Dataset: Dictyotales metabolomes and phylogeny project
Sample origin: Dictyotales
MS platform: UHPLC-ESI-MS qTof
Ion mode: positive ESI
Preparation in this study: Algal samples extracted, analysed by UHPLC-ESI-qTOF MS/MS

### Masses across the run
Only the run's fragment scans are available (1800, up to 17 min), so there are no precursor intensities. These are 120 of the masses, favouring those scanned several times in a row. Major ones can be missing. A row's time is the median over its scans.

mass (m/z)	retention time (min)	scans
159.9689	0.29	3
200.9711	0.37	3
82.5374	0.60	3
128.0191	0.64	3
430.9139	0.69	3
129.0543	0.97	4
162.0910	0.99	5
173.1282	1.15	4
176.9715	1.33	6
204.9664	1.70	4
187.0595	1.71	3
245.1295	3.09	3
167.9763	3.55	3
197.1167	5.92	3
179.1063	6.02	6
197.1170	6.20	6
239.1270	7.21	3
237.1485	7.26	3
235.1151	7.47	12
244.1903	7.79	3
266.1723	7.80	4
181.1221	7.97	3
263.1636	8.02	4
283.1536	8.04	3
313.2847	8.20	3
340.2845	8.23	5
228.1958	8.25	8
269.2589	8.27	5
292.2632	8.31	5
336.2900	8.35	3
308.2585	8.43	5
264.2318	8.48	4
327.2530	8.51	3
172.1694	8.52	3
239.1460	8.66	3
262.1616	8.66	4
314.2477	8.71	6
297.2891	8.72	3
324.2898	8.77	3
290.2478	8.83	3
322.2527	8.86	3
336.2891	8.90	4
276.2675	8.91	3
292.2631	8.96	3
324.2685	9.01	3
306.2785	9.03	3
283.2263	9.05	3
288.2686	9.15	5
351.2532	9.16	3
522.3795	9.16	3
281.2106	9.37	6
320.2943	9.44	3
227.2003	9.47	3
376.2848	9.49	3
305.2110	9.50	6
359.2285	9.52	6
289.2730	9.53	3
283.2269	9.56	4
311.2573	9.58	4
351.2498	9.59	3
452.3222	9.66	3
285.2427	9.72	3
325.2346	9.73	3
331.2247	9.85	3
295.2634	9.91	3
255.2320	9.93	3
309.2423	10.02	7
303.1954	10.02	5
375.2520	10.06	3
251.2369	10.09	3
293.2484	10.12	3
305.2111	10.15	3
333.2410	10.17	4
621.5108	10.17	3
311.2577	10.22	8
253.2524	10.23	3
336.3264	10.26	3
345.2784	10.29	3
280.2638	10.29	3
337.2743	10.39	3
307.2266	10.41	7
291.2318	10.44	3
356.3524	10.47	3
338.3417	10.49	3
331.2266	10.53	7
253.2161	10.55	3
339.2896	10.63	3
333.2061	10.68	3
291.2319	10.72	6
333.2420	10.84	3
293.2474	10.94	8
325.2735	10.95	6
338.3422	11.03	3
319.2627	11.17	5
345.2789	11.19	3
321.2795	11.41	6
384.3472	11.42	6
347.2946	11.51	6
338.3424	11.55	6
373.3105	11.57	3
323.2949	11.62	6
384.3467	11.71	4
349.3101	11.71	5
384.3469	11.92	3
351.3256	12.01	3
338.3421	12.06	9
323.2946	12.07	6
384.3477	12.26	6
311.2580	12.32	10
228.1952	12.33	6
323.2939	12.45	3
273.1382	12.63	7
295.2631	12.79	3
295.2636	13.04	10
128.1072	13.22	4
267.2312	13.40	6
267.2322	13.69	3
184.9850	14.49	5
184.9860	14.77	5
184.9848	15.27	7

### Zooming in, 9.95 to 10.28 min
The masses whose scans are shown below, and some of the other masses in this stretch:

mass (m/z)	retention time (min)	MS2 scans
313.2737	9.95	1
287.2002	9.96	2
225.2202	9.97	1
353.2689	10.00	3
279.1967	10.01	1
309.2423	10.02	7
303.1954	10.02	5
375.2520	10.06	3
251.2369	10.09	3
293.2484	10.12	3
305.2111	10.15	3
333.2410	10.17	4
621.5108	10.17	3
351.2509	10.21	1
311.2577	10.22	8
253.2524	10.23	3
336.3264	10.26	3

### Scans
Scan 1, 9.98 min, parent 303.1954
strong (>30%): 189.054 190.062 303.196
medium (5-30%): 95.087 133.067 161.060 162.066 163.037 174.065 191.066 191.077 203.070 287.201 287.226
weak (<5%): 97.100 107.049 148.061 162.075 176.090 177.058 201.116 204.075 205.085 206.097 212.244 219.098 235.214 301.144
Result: Ion formula C19H27O3+; adduct and structure open.
Possible structures for C19H26O3 [M+H]+ (probability):
  3-butyl-7-hydroxy-4-methyl-6-pentylchromen-2-one, CCCCCc1cc2c(C)c(CCCC)c(=O)oc2cc1O, p=0.13
  7-butoxy-4-methyl-3-pentylchromen-2-one, CCCCCc1c(C)c2ccc(OCCCC)cc2oc1=O, p=0.03
  none of these, p=0.84
Peak formulas, by exact mass:
  303.196: C19H27O3+ (precursor)
  203.070: C12H11O3+
  190.062: C11H10O3+•
  189.054: C11H9O3+
  161.060: C10H9O2+
  107.049: C7H7O+

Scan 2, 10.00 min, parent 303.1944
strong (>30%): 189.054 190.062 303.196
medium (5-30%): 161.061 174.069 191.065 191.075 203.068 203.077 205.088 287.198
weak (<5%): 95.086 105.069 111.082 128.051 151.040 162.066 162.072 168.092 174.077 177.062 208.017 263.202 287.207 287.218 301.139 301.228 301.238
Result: Ion formula C19H27O3+; adduct and structure open.
Possible structures for C19H26O3 [M+H]+ (probability):
  3-butyl-7-hydroxy-4-methyl-6-pentylchromen-2-one, CCCCCc1cc2c(C)c(CCCC)c(=O)oc2cc1O, p=0.12
  3-butyl-7-hydroxy-4-methyl-6-(3-methylbutyl)chromen-2-one, CCCCc1c(C)c2cc(CCC(C)C)c(O)cc2oc1=O, p=0.04
  none of these, p=0.84
Peak formulas, by exact mass:
  303.196: C19H27O3+ (precursor)
  190.062: C11H10O3+•
  189.054: C11H9O3+
  151.040: C8H7O3+
  105.069: C8H9+
  95.086: C7H11+

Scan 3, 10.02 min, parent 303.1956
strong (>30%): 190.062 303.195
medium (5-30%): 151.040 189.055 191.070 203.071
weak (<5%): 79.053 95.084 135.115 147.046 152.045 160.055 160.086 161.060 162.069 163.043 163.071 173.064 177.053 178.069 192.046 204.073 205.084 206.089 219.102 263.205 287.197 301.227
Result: Ion formula C19H27O3+; adduct and structure open. A better scan would help confirm this.
Possible structures for C19H26O3 [M+H]+ (probability):
  3-butyl-7-hydroxy-4-methyl-6-pentylchromen-2-one, CCCCCc1cc2c(C)c(CCCC)c(=O)oc2cc1O, p=0.09
  3-butyl-7-hydroxy-4-methyl-6-(3-methylbutyl)chromen-2-one, CCCCc1c(C)c2cc(CCC(C)C)c(O)cc2oc1=O, p=0.03
  none of these, p=0.88
Peak formulas, by exact mass:
  303.195: C19H27O3+ (precursor)
  219.102: C13H15O3+ (loss of C6H12)
  203.071: C12H11O3+
  191.070: C11H11O3+
  190.062: C11H10O3+•
  189.055: C11H9O3+
  161.060: C10H9O2+

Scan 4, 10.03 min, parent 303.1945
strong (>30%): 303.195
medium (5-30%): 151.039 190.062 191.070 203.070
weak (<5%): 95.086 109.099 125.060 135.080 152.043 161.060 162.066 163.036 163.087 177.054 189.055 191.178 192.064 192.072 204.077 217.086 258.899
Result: Ion C19H27O3+, likely [M+H]+ of C19H26O3; structure open.
Peak formulas, by exact mass:
  303.195: C19H27O3+ (precursor)
  217.086: C13H13O3+ (loss of C6H14)
  203.070: C12H11O3+
  191.070: C11H11O3+
  190.062: C11H10O3+•
  189.055: C11H9O3+
  177.054: C10H9O3+
  151.039: C8H7O3+

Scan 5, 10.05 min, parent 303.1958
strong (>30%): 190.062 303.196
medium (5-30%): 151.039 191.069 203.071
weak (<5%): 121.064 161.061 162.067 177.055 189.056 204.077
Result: Ion C19H27O3+, likely [M+H]+ of C19H26O3; structure open. Likely class: Benzopyrans.
Peak formulas, by exact mass:
  303.196: C19H27O3+ (precursor)
  203.071: C12H11O3+
  190.062: C11H10O3+•
  177.055: C10H9O3+
  151.039: C8H7O3+

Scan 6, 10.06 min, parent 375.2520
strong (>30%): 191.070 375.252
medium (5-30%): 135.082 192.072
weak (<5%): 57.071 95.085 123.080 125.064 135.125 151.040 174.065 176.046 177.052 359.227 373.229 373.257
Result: Best ion formula, uncertain: C23H35O4+. A better scan would help confirm this.
Possible structures for C23H34O4 [M+H]+ (probability):
  7-(12-hydroxydodecoxy)-3,4-dimethylchromen-2-one, Cc1c(C)c2ccc(OCCCCCCCCCCCCO)cc2oc1=O, p=0.07
  CCCCCC(O)CCC1CCC2Cc3c(cccc3OCC(=O)O)CC12, p=0.03
  none of these, p=0.90
Peak formulas, by exact mass:
  375.252: C23H35O4+ (precursor)
  191.070: C11H11O3+

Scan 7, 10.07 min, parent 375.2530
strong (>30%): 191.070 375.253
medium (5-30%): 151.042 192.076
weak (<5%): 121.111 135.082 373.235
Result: Best ion formula, uncertain: C23H35O4+. A better scan would help confirm this.
Possible structures for C23H34O4 [M+H]+ (probability):
  7-(12-hydroxydodecoxy)-3,4-dimethylchromen-2-one, Cc1c(C)c2ccc(OCCCCCCCCCCCCO)cc2oc1=O, p=0.07
  CCCCCC(O)CCC1CCC2Cc3c(cccc3OCC(=O)O)CC12, p=0.03
  none of these, p=0.90
Peak formulas, by exact mass:
  375.253: C23H35O4+ (precursor)
  191.070: C11H11O3+

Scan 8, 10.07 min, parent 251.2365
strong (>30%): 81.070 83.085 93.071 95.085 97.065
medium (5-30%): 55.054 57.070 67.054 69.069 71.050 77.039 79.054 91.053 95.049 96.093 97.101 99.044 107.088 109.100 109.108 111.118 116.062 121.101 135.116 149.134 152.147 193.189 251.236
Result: Ion formula C17H31O+; adduct and structure open.
Possible structures for C17H30O [M+H]+ (probability):
  heptadeca-3,5-dien-2-one, CCCCCCCCCCCC=CC=CC(C)=O, p=0.08
  heptadeca-1,3,5-trien-1-ol, CCCCCCCCCCCC=CC=CC=CO, p=0.07
  heptadec-4-en-1-yn-3-ol, C#CC(O)C=CCCCCCCCCCCCC, p=0.04
  none of these, p=0.81
Peak formulas, by exact mass:
  251.236: C17H31O+ (precursor)
  135.116: C10H15+
  121.101: C9H13+
  97.101: C7H13+
  97.065: C6H9O+
  95.085: C7H11+
  95.049: C6H7O+
  93.071: C7H9+
  83.085: C6H11+
  81.070: C6H9+
  79.054: C6H7+
  77.039: C6H5+
  71.050: C4H7O+
  69.069: C5H9+
  67.054: C5H7+
  57.070: C4H9+
  55.054: C4H7+

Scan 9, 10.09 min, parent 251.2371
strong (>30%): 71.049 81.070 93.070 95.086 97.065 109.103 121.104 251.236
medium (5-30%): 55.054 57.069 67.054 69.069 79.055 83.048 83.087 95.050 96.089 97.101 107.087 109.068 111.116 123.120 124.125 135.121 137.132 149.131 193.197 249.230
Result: Ion formula C17H31O+; adduct and structure open.
Possible structures for C17H30O [M+H]+ (probability):
  heptadeca-3,5-dien-2-one, CCCCCCCCCCCC=CC=CC(C)=O, p=0.08
  heptadeca-1,3,5-trien-1-ol, CCCCCCCCCCCC=CC=CC=CO, p=0.07
  heptadec-4-en-1-yn-3-ol, C#CC(O)C=CCCCCCCCCCCCC, p=0.04
  none of these, p=0.81
Peak formulas, by exact mass:
  137.132: C10H17+
  111.116: C8H15+
  97.101: C7H13+
  97.065: C6H9O+
  95.086: C7H11+
  95.050: C6H7O+
  93.070: C7H9+
  83.048: C5H7O+
  81.070: C6H9+
  79.055: C6H7+
  71.049: C4H7O+
  69.069: C5H9+
  67.054: C5H7+
  57.069: C4H9+
  55.054: C4H7+

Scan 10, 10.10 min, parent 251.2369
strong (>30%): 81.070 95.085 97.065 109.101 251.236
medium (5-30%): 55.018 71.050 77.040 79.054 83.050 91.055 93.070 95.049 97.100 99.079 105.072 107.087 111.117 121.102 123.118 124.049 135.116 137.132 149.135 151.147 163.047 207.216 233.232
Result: Ion formula C17H31O+; adduct and structure open.
Peak formulas, by exact mass:
  251.236: C17H31O+ (precursor)
  137.132: C10H17+
  135.116: C10H15+
  123.118: C9H15+
  121.102: C9H13+
  111.117: C8H15+
  109.101: C8H13+
  97.100: C7H13+
  97.065: C6H9O+
  95.085: C7H11+
  95.049: C6H7O+
  93.070: C7H9+
  83.050: C5H7O+
  81.070: C6H9+
  79.054: C6H7+
  77.040: C6H5+
  55.018: C3H3O+

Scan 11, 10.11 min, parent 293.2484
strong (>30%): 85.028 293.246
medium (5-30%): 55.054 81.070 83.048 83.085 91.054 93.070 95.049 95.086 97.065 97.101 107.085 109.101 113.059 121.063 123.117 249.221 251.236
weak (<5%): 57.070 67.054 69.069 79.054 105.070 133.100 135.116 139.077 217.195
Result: Ion C19H33O2+, likely [M+H]+ of C19H32O2; structure open.
Peak formulas, by exact mass:
  293.246: C19H33O2+ (precursor)
  251.236: C17H31O+ (loss of C2H2O)
  249.221: C17H29O+ (loss of C2H4O)
  217.195: C16H25+ (loss of C3H8O2)
  123.117: C9H15+
  113.059: C6H9O2+
  109.101: C8H13+
  107.085: C8H11+
  105.070: C8H9+
  97.101: C7H13+
  97.065: C6H9O+
  95.086: C7H11+
  95.049: C6H7O+
  93.070: C7H9+
  91.054: C7H7+
  85.028: C4H5O2+
  83.085: C6H11+
  83.048: C5H7O+
  81.070: C6H9+
  79.054: C6H7+
  57.070: C4H9+
  55.054: C4H7+

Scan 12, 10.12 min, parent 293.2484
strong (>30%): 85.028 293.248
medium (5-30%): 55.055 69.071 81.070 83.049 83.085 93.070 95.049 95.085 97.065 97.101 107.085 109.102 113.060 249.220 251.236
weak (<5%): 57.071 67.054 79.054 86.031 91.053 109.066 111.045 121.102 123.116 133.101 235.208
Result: Ion C19H33O2+, likely [M+H]+ of C19H32O2; structure open.
Peak formulas, by exact mass:
  293.248: C19H33O2+ (precursor)
  251.236: C17H31O+ (loss of C2H2O)
  249.220: C17H29O+ (loss of C2H4O)
  113.060: C6H9O2+
  111.045: C6H7O2+
  109.102: C8H13+
  107.085: C8H11+
  97.101: C7H13+
  97.065: C6H9O+
  95.085: C7H11+
  95.049: C6H7O+
  93.070: C7H9+
  85.028: C4H5O2+
  83.085: C6H11+
  83.049: C5H7O+
  81.070: C6H9+
  79.054: C6H7+
  69.071: C5H9+
  67.054: C5H7+
  55.055: C4H7+

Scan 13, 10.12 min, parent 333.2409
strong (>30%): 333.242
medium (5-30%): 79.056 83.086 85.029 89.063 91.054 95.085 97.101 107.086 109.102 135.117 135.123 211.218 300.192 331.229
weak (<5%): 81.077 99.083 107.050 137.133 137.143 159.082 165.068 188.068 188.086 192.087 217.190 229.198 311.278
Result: Ion formula C19H34NaO3+; adduct and structure open. Another ion of the same compound would help confirm this.

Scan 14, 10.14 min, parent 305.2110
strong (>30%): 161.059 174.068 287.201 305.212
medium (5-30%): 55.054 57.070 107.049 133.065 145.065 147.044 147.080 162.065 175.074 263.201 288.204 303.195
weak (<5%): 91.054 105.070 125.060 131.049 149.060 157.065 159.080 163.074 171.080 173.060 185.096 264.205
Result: Ion formula C19H29O3+; adduct and structure open.
Peak formulas, by exact mass:
  305.212: C19H29O3+ (precursor)
  287.201: C19H27O2+ (loss of H2O)
  263.201: C17H27O2+ (loss of C2H2O)
  174.068: C11H10O2+•
  161.059: C10H9O2+
  147.080: C10H11O+
  147.044: C9H7O2+
  145.065: C10H9O+
  133.065: C9H9O+
  125.060: C7H9O2+
  107.049: C7H7O+
  105.070: C8H9+
  57.070: C4H9+
  55.054: C4H7+

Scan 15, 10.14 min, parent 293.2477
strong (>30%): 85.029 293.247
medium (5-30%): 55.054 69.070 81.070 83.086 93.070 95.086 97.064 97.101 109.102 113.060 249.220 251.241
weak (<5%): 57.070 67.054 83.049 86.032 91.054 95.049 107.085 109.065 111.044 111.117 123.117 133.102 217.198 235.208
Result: Ion C19H33O2+, likely [M+H]+ of C19H32O2; structure open.
Peak formulas, by exact mass:
  293.247: C19H33O2+ (precursor)
  249.220: C17H29O+ (loss of C2H4O)
  113.060: C6H9O2+
  111.117: C8H15+
  109.102: C8H13+
  109.065: C7H9O+
  97.101: C7H13+
  97.064: C6H9O+
  95.086: C7H11+
  93.070: C7H9+
  91.054: C7H7+
  85.029: C4H5O2+
  83.086: C6H11+
  83.049: C5H7O+
  81.070: C6H9+
  69.070: C5H9+
  67.054: C5H7+
  57.070: C4H9+
  55.054: C4H7+

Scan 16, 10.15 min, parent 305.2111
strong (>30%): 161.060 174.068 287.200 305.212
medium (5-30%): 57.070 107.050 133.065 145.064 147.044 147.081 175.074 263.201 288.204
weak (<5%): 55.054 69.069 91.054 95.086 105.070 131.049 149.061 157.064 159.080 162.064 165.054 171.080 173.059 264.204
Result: Ion formula C19H29O3+; adduct and structure open.
Peak formulas, by exact mass:
  305.212: C19H29O3+ (precursor)
  287.200: C19H27O2+ (loss of H2O)
  263.201: C17H27O2+ (loss of C2H2O)
  174.068: C11H10O2+•
  161.060: C10H9O2+
  147.081: C10H11O+
  147.044: C9H7O2+
  145.064: C10H9O+
  133.065: C9H9O+
  107.050: C7H7O+
  105.070: C8H9+
  57.070: C4H9+
  55.054: C4H7+

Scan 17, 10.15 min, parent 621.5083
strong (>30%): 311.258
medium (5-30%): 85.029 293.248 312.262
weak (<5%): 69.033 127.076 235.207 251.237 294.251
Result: Ion C38H69O6+, likely [2M+H]+ of C19H34O3; structure open. Another ion of the same compound would help confirm this.
Peak formulas, by exact mass:
  311.258: C19H35O3+
  293.248: C19H33O2+
  235.207: C16H27O+
  85.029: C4H5O2+

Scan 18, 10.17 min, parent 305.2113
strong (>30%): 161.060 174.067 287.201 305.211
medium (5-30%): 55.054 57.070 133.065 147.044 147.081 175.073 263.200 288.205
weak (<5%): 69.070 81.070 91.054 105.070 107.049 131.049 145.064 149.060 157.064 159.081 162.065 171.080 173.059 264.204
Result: Ion formula C19H29O3+; adduct and structure open.
Peak formulas, by exact mass:
  305.211: C19H29O3+ (precursor)
  287.201: C19H27O2+ (loss of H2O)
  263.200: C17H27O2+ (loss of C2H2O)
  174.067: C11H10O2+•
  161.060: C10H9O2+
  147.081: C10H11O+
  147.044: C9H7O2+
  145.064: C10H9O+
  133.065: C9H9O+
  107.049: C7H7O+
  57.070: C4H9+
  55.054: C4H7+

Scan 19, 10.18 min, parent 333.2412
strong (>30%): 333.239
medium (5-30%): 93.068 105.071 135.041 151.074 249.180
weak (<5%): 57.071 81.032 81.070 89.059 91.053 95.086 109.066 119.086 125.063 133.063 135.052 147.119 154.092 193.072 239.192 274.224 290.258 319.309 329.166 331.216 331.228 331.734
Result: Elutes with scan 17, and the two masses fit one molecule, C19H34O3, as [2M+H]+ there and [M+Na]+ here. Without that clue: By mass alone: 119.086 C9H11+, 95.086 C7H11+, 91.053 C7H7+, 89.059 C4H9O2+, 81.070 C6H9+, 57.071 C4H9+. Commonly read as 91.053 (benzyl or tropylium), 89.059 (polyethylene glycol unit), though other structures fit. No confident formula. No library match.

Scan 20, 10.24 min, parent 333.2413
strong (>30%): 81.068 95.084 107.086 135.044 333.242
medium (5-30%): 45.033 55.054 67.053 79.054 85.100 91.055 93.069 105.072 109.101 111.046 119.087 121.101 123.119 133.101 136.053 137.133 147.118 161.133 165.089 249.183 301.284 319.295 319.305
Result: Elutes with scan 17, and the two masses fit one molecule, C19H34O3, as [2M+H]+ there and [M+Na]+ here. From this scan alone: Ion formula C21H33O3+; adduct and structure open.

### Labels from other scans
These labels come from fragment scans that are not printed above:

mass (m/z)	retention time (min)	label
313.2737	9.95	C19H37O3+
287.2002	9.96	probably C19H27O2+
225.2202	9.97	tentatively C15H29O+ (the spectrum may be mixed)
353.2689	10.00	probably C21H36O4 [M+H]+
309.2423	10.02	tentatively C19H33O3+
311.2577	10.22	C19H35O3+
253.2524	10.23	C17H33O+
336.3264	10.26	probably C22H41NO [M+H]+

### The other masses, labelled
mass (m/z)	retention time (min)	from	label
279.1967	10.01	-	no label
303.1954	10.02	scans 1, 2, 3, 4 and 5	probably C19H26O3 [M+H]+
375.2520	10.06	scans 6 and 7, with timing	tentatively C23H35O4+, though it may just be [M+Na]+ of the molecule that gives 353.2689 (C21H36O4)
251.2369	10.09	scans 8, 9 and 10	C17H31O+
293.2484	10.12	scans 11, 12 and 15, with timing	probably [M+H-H2O]+ of the molecule that gives 621.5108 (C19H34O3)
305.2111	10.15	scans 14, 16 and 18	C19H29O3+
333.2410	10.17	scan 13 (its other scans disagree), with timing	probably [M+Na]+ of the molecule that gives 621.5108 (C19H34O3)
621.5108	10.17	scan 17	probably C19H34O3 [2M+H]+
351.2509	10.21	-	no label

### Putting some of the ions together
- At 10.17 min, 3 masses probably come from one molecule, C19H34O3: 621.5108 [2M+H]+, 333.2410 [M+Na]+ and 293.2484 [M+H-H2O]+.